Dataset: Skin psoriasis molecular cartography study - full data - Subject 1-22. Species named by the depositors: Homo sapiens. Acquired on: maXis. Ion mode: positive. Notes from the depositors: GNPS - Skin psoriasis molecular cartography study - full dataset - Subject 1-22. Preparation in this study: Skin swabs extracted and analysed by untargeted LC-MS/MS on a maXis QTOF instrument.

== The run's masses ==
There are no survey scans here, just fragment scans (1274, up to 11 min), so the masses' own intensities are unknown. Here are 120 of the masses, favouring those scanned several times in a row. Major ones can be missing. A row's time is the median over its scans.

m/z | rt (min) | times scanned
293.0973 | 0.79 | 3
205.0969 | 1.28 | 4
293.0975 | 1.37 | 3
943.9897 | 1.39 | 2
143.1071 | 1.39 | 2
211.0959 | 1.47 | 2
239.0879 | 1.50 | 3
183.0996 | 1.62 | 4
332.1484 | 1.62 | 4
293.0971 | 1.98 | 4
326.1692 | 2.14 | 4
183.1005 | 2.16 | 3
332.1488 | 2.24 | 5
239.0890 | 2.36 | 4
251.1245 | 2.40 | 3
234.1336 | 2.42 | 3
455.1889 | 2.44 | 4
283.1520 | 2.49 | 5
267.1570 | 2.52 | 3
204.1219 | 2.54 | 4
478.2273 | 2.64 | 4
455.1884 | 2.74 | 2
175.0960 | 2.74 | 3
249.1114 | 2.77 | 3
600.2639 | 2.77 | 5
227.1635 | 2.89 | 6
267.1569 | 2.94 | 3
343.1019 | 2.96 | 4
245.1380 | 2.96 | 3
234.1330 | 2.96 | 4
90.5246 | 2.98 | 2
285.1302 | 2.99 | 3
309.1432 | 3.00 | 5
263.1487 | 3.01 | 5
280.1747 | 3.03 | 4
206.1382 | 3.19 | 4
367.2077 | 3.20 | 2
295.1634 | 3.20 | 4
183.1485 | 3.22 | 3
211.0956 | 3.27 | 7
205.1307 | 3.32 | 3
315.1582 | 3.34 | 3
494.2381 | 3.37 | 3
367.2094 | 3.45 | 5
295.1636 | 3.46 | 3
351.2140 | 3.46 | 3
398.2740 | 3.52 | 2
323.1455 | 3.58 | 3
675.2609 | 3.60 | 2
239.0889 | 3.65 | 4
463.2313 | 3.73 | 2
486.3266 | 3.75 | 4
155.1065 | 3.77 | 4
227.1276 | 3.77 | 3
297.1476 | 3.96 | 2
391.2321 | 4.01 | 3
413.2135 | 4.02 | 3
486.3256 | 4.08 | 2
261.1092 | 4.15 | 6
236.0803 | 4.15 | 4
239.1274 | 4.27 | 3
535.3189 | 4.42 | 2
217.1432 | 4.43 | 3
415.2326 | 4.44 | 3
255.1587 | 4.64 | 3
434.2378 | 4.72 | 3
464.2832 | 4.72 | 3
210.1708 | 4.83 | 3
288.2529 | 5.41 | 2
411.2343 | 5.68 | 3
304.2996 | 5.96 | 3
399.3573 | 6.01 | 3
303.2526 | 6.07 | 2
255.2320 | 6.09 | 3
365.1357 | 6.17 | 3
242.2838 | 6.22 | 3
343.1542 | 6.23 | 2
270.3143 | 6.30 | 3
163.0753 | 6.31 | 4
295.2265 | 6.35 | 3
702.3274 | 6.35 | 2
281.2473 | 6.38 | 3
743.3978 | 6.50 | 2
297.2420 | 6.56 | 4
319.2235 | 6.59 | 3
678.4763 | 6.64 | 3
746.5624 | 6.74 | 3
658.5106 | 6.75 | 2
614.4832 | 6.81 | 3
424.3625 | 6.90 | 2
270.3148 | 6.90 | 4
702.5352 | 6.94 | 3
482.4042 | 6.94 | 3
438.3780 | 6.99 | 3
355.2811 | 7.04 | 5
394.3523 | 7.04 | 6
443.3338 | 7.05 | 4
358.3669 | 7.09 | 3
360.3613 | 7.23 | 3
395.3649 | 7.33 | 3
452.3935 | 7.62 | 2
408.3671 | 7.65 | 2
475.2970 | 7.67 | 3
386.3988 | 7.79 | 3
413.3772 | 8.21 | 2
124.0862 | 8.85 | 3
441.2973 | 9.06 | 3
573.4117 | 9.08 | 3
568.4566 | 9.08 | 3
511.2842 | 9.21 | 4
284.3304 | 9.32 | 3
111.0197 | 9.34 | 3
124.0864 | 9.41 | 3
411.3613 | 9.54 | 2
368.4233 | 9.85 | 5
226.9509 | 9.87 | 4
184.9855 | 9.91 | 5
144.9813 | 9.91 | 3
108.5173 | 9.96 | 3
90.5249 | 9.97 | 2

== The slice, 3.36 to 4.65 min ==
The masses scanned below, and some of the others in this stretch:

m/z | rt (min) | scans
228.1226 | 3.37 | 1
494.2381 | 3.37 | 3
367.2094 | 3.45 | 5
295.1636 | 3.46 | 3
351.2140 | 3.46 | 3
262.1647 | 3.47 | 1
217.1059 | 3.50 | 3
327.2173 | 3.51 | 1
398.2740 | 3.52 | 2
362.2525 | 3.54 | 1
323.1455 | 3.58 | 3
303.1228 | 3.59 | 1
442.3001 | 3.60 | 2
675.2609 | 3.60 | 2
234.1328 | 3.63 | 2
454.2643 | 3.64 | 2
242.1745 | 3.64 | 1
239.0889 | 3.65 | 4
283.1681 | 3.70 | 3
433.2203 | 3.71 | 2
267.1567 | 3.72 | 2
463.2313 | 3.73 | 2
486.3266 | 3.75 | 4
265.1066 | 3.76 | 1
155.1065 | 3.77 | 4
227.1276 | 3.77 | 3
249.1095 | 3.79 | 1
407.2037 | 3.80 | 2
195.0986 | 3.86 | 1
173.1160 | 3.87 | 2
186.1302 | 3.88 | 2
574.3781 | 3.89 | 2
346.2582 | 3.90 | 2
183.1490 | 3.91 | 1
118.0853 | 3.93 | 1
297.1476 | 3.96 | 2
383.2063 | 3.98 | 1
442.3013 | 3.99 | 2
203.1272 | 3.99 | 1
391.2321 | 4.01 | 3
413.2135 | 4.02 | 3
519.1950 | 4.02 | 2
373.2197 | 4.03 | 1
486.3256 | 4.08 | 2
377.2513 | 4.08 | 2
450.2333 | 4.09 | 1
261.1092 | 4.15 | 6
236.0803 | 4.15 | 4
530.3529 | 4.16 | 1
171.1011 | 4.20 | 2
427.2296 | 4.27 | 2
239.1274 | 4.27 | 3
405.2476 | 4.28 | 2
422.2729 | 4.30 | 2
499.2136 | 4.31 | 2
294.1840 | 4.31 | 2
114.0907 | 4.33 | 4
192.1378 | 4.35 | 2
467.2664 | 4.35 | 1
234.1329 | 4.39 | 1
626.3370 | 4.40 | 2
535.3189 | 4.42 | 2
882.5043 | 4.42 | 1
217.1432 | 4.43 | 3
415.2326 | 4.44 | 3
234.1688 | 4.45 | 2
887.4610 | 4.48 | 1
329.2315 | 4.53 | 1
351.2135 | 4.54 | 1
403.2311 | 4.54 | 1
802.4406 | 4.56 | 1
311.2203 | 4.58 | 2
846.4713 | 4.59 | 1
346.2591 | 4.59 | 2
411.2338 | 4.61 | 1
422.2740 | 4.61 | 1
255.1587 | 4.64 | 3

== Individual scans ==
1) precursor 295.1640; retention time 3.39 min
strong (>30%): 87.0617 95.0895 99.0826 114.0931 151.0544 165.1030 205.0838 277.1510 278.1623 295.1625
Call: Best ion formula, uncertain: C13H24N2NaO4+. This scan alone may not settle the call.

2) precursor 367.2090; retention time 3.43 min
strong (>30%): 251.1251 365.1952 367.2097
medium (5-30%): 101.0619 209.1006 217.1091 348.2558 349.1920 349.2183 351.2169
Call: Best ion formula, uncertain: C18H32NaO6+.

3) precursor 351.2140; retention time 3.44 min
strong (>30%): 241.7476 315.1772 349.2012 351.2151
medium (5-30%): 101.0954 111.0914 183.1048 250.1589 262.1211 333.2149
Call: Best ion formula, uncertain: C20H31O5+. This scan alone may not settle the call. Much of the strong signal is not assigned to this ion.

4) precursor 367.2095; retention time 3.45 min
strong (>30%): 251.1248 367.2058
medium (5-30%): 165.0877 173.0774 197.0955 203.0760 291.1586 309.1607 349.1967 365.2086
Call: Best ion formula, uncertain: C18H32NaO6+. This scan alone may not settle the call.

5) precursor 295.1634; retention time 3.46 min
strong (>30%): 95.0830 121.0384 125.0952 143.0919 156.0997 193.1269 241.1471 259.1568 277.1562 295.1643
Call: Best ion formula, uncertain: C13H24N2NaO4+. This scan alone may not settle the call.

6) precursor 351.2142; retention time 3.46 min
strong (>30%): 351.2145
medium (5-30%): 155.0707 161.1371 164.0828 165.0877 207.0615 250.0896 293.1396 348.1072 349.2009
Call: Best ion formula, uncertain: C20H31O5+. This scan alone may not settle the call.

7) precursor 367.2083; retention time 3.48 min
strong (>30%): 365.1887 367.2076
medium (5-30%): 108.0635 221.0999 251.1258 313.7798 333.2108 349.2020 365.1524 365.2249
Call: Best ion formula, uncertain: C18H32NaO6+. This scan alone may not settle the call.

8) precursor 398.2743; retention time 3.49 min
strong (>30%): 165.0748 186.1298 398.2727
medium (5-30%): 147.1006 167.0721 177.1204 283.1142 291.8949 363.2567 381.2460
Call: Best ion formula, uncertain: C18H40NO8+. This scan alone may not settle the call. Much of the strong signal is not assigned to this ion.

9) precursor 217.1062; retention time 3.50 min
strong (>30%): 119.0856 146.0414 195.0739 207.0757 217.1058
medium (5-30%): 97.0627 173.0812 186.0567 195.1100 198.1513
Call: Best ion formula, uncertain: C10H17O5+. This spectrum alone may not be enough to confirm it. Much of the strong signal is not assigned to this ion.

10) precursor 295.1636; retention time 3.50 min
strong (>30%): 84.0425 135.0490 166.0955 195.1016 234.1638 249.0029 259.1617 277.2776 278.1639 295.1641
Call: Best ion formula, uncertain: C15H23N2O4+. This scan alone may not settle the call. Much of the strong signal is not assigned to this ion.

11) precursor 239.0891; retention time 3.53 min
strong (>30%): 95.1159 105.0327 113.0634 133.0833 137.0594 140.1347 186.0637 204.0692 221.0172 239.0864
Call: No confident match or formula.

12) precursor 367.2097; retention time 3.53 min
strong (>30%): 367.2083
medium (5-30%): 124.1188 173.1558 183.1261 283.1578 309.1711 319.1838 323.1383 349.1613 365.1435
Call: Best ion formula, uncertain: C18H32NaO6+. This scan alone may not settle the call. Much of the strong signal is not assigned to this ion.

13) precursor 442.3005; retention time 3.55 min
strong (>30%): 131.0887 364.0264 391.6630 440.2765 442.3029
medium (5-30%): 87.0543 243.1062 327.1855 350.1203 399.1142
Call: Best ion formula, uncertain: C20H44NO9+. This scan alone may not settle the call. Much of the strong signal is not assigned to this ion.

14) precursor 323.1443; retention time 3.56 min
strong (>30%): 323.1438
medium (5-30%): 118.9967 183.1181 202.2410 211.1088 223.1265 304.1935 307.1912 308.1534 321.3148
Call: No annotation.

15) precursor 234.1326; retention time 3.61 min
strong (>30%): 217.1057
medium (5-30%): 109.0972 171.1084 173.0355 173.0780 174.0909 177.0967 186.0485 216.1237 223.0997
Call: Best ion formula, uncertain: C10H20NO5+. Much of the strong signal is not assigned to this ion.

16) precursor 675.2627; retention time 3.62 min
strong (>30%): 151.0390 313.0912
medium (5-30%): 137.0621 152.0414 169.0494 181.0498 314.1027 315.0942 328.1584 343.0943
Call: Best ion formula, uncertain: C34H43O14+.
Ranked candidates for C34H42O14 [M+H]+: COc1cc(CC(CO)C(CO)Cc2ccc(OC3OC(COC(=O)c4ccc(O)c(OC)c4)C(O)C(O)C3O)c(OC)c2)ccc1O (29%); something else (71%)
Peaks: 151.0390 = C8H7O3+; 169.0494 = C8H9O4+; 181.0498 = C9H9O4+; 313.0912 = C14H17O8+; 343.0943 = C22H15O4+

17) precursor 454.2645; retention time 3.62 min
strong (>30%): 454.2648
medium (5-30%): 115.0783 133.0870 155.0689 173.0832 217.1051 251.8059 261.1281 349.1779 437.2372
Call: The ion is C20H40NO10+. This scan alone may not settle the call.

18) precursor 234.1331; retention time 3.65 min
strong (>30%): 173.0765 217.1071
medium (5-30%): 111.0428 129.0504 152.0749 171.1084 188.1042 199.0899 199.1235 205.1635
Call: The ion is C10H20NO5+.

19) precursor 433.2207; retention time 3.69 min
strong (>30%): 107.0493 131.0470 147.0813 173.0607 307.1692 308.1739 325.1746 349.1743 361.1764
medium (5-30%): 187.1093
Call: The ion is C24H33O7+. This scan alone may not settle the call. Much of the strong signal is not assigned to this ion.

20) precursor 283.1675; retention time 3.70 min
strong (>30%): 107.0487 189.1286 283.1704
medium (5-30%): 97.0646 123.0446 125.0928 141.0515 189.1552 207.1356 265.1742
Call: The ion is C19H23O2+. This scan alone may not settle the call.

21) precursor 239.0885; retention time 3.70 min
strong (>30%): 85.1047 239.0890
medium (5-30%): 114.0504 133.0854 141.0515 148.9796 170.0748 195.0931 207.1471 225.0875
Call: The ion is C10H16NaO5+. This ion alone may not settle the call. Much of the strong signal is not assigned to this ion.

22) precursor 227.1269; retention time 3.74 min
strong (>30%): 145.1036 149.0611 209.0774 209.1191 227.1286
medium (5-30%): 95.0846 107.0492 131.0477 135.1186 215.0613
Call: Best ion formula, uncertain: C12H19O4+.

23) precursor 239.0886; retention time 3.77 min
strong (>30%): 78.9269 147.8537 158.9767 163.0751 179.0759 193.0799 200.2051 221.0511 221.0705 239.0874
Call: Best ion formula, uncertain: C10H16NaO5+. This ion alone may not settle the call. Much of the strong signal is not assigned to this ion.

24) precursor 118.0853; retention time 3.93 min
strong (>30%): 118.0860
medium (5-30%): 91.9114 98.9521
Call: Best ion formula, uncertain: C5H12NO2+. This scan alone may not settle the call.

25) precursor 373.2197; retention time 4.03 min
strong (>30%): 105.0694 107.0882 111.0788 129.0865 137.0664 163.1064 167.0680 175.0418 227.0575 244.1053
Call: Low-mass fragments fit 163.1064 C6H15N2O3+, 105.0694 C8H9+.

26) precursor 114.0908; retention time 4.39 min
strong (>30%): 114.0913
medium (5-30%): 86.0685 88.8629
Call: The ion is C6H12NO+. This scan alone may not settle the call.

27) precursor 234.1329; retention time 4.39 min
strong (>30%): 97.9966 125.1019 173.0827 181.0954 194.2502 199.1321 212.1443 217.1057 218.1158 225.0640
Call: Best ion formula, uncertain: C10H20NO5+. Much of the strong signal is not assigned to this ion.

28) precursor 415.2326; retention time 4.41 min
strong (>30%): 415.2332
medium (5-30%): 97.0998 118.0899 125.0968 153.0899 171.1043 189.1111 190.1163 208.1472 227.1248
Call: The ion is C21H35O8+. This scan alone may not settle the call.

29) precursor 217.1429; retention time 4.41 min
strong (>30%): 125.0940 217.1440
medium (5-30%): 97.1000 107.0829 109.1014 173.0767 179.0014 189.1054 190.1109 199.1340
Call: Likely formula C11H20O4 ([M+H]+, ion C11H21O4+).

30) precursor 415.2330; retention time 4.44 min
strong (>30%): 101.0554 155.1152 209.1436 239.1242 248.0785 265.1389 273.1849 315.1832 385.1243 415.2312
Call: Best ion formula, uncertain: C21H35O8+. This scan alone may not settle the call. Much of the strong signal is not assigned to this ion.

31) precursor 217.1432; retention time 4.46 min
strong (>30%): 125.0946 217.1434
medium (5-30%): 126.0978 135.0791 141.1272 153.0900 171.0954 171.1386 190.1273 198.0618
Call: Likely formula C11H20O4 ([M+H]+, ion C11H21O4+).

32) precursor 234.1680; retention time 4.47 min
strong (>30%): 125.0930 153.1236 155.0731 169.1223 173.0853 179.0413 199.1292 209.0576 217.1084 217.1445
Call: Comes out with scan 29, and the two masses fit one molecule, C11H20O4, as [M+H]+ there and [M+NH4]+ here. So this ion is probably C11H24NO4+.

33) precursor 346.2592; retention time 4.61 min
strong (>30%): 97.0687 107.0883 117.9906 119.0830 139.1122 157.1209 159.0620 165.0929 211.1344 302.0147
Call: Best ion formula, uncertain: C18H36NO5+. Much of the strong signal is not assigned to this ion.

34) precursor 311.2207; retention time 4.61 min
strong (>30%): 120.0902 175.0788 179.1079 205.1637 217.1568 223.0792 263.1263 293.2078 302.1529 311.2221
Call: The ion is C18H31O4+. This scan alone may not settle the call. Much of the strong signal is not assigned to this ion.

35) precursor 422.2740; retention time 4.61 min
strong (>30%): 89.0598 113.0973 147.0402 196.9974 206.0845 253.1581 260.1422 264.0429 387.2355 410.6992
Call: Mass differences fit H2O + NH3 to 387.2355. Low-mass fragments fit 89.0598 C4H9O2+. Commonly read as 89.0598 (polyethylene glycol unit), though other structures fit.

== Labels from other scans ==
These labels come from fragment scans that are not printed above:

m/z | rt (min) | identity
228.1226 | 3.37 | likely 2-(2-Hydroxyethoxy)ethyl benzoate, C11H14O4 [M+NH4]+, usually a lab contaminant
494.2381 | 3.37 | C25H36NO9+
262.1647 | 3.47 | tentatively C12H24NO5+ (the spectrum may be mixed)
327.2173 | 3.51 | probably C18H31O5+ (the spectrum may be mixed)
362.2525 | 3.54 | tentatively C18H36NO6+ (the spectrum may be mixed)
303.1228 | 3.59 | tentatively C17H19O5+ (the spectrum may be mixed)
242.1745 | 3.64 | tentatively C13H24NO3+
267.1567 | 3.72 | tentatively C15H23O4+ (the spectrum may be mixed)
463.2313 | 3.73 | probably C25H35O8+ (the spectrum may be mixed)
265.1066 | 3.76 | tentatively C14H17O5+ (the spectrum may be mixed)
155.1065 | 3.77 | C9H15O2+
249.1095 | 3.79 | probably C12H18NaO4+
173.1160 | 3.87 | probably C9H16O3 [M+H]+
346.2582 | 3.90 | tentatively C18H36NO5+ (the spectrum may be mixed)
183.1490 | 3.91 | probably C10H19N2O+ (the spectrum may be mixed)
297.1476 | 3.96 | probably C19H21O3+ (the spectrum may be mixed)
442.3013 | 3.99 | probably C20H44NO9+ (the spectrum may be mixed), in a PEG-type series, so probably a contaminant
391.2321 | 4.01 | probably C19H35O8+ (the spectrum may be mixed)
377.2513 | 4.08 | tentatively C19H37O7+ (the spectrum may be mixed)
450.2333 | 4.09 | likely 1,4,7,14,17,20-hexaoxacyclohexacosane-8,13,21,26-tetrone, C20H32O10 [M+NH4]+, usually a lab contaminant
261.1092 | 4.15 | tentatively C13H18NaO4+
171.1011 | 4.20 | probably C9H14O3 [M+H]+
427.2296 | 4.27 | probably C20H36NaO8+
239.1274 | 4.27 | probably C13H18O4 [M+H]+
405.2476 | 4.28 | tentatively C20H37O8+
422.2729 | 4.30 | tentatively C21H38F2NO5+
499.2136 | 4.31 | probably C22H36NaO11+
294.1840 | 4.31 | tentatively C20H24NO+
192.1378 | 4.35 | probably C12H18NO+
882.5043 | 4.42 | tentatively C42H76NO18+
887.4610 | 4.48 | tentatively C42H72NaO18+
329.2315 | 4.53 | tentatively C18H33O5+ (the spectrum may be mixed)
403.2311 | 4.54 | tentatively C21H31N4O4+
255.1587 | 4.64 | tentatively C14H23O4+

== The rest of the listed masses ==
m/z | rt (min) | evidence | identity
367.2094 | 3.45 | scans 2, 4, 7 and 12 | tentatively C18H32NaO6+
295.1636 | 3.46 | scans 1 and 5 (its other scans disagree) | tentatively C13H24N2NaO4+
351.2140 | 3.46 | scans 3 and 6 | tentatively C20H31O5+ (the spectrum may be mixed)
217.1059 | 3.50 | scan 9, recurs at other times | tentatively C10H17O5+ (the spectrum may be mixed) (perhaps background, or a peak's tail)
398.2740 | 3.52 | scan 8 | tentatively C18H40NO8+ (the spectrum may be mixed), in a PEG-type series, so probably a contaminant
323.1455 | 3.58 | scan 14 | not assigned
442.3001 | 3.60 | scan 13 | tentatively C20H44NO9+ (the spectrum may be mixed), in a PEG-type series, so probably a contaminant
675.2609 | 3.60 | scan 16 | tentatively C34H43O14+
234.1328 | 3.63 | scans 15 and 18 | tentatively C10H20NO5+ (the spectrum may be mixed)
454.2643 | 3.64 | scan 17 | probably C20H40NO10+
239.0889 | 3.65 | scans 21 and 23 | probably C10H16NaO5+ (the spectrum may be mixed)
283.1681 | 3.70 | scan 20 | probably C19H23O2+
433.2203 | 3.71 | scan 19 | probably C24H33O7+ (the spectrum may be mixed)
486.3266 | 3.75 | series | likely an ethoxylated polymer, in a series 44.026 Da apart in neutral mass
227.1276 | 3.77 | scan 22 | tentatively C12H19O4+
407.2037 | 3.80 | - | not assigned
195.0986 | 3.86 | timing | probably [M+Na]+ of the molecule that gives 173.1160 (C9H16O3)
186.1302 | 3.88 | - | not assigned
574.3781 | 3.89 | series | likely an ethoxylated polymer, in a series 44.026 Da apart in neutral mass
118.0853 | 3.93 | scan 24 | tentatively C5H12NO2+
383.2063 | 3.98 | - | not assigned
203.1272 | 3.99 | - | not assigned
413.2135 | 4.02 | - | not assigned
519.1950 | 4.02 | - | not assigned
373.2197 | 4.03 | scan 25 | not assigned
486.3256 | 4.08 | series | likely an ethoxylated polymer, in a series 44.026 Da apart in neutral mass
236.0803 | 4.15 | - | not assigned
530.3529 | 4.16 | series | likely an ethoxylated polymer, in a series 44.026 Da apart in neutral mass
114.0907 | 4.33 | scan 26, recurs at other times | probably C6H12NO+ (perhaps background, or a peak's tail)
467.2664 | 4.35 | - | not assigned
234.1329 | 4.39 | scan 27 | tentatively C10H20NO5+ (the spectrum may be mixed)
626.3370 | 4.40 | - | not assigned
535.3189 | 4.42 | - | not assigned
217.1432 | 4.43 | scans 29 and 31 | probably C11H20O4 [M+H]+
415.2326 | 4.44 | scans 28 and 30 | probably C21H35O8+
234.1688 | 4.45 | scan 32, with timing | probably [M+NH4]+ of the molecule that gives 217.1432 (C11H20O4)
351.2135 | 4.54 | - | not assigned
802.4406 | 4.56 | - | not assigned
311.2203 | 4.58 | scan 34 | probably C18H31O4+ (the spectrum may be mixed)
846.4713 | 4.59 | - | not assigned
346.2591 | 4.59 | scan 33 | tentatively C18H36NO5+ (the spectrum may be mixed)
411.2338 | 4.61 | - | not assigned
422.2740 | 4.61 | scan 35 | not assigned

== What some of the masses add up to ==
- At 3.87 min, 2 masses probably come from one molecule, C9H16O3: 173.1160 [M+H]+ and 195.0986 [M+Na]+.
- At 4.43 min, 2 masses probably come from one molecule, C11H20O4: 217.1432 [M+H]+ and 234.1688 [M+NH4]+.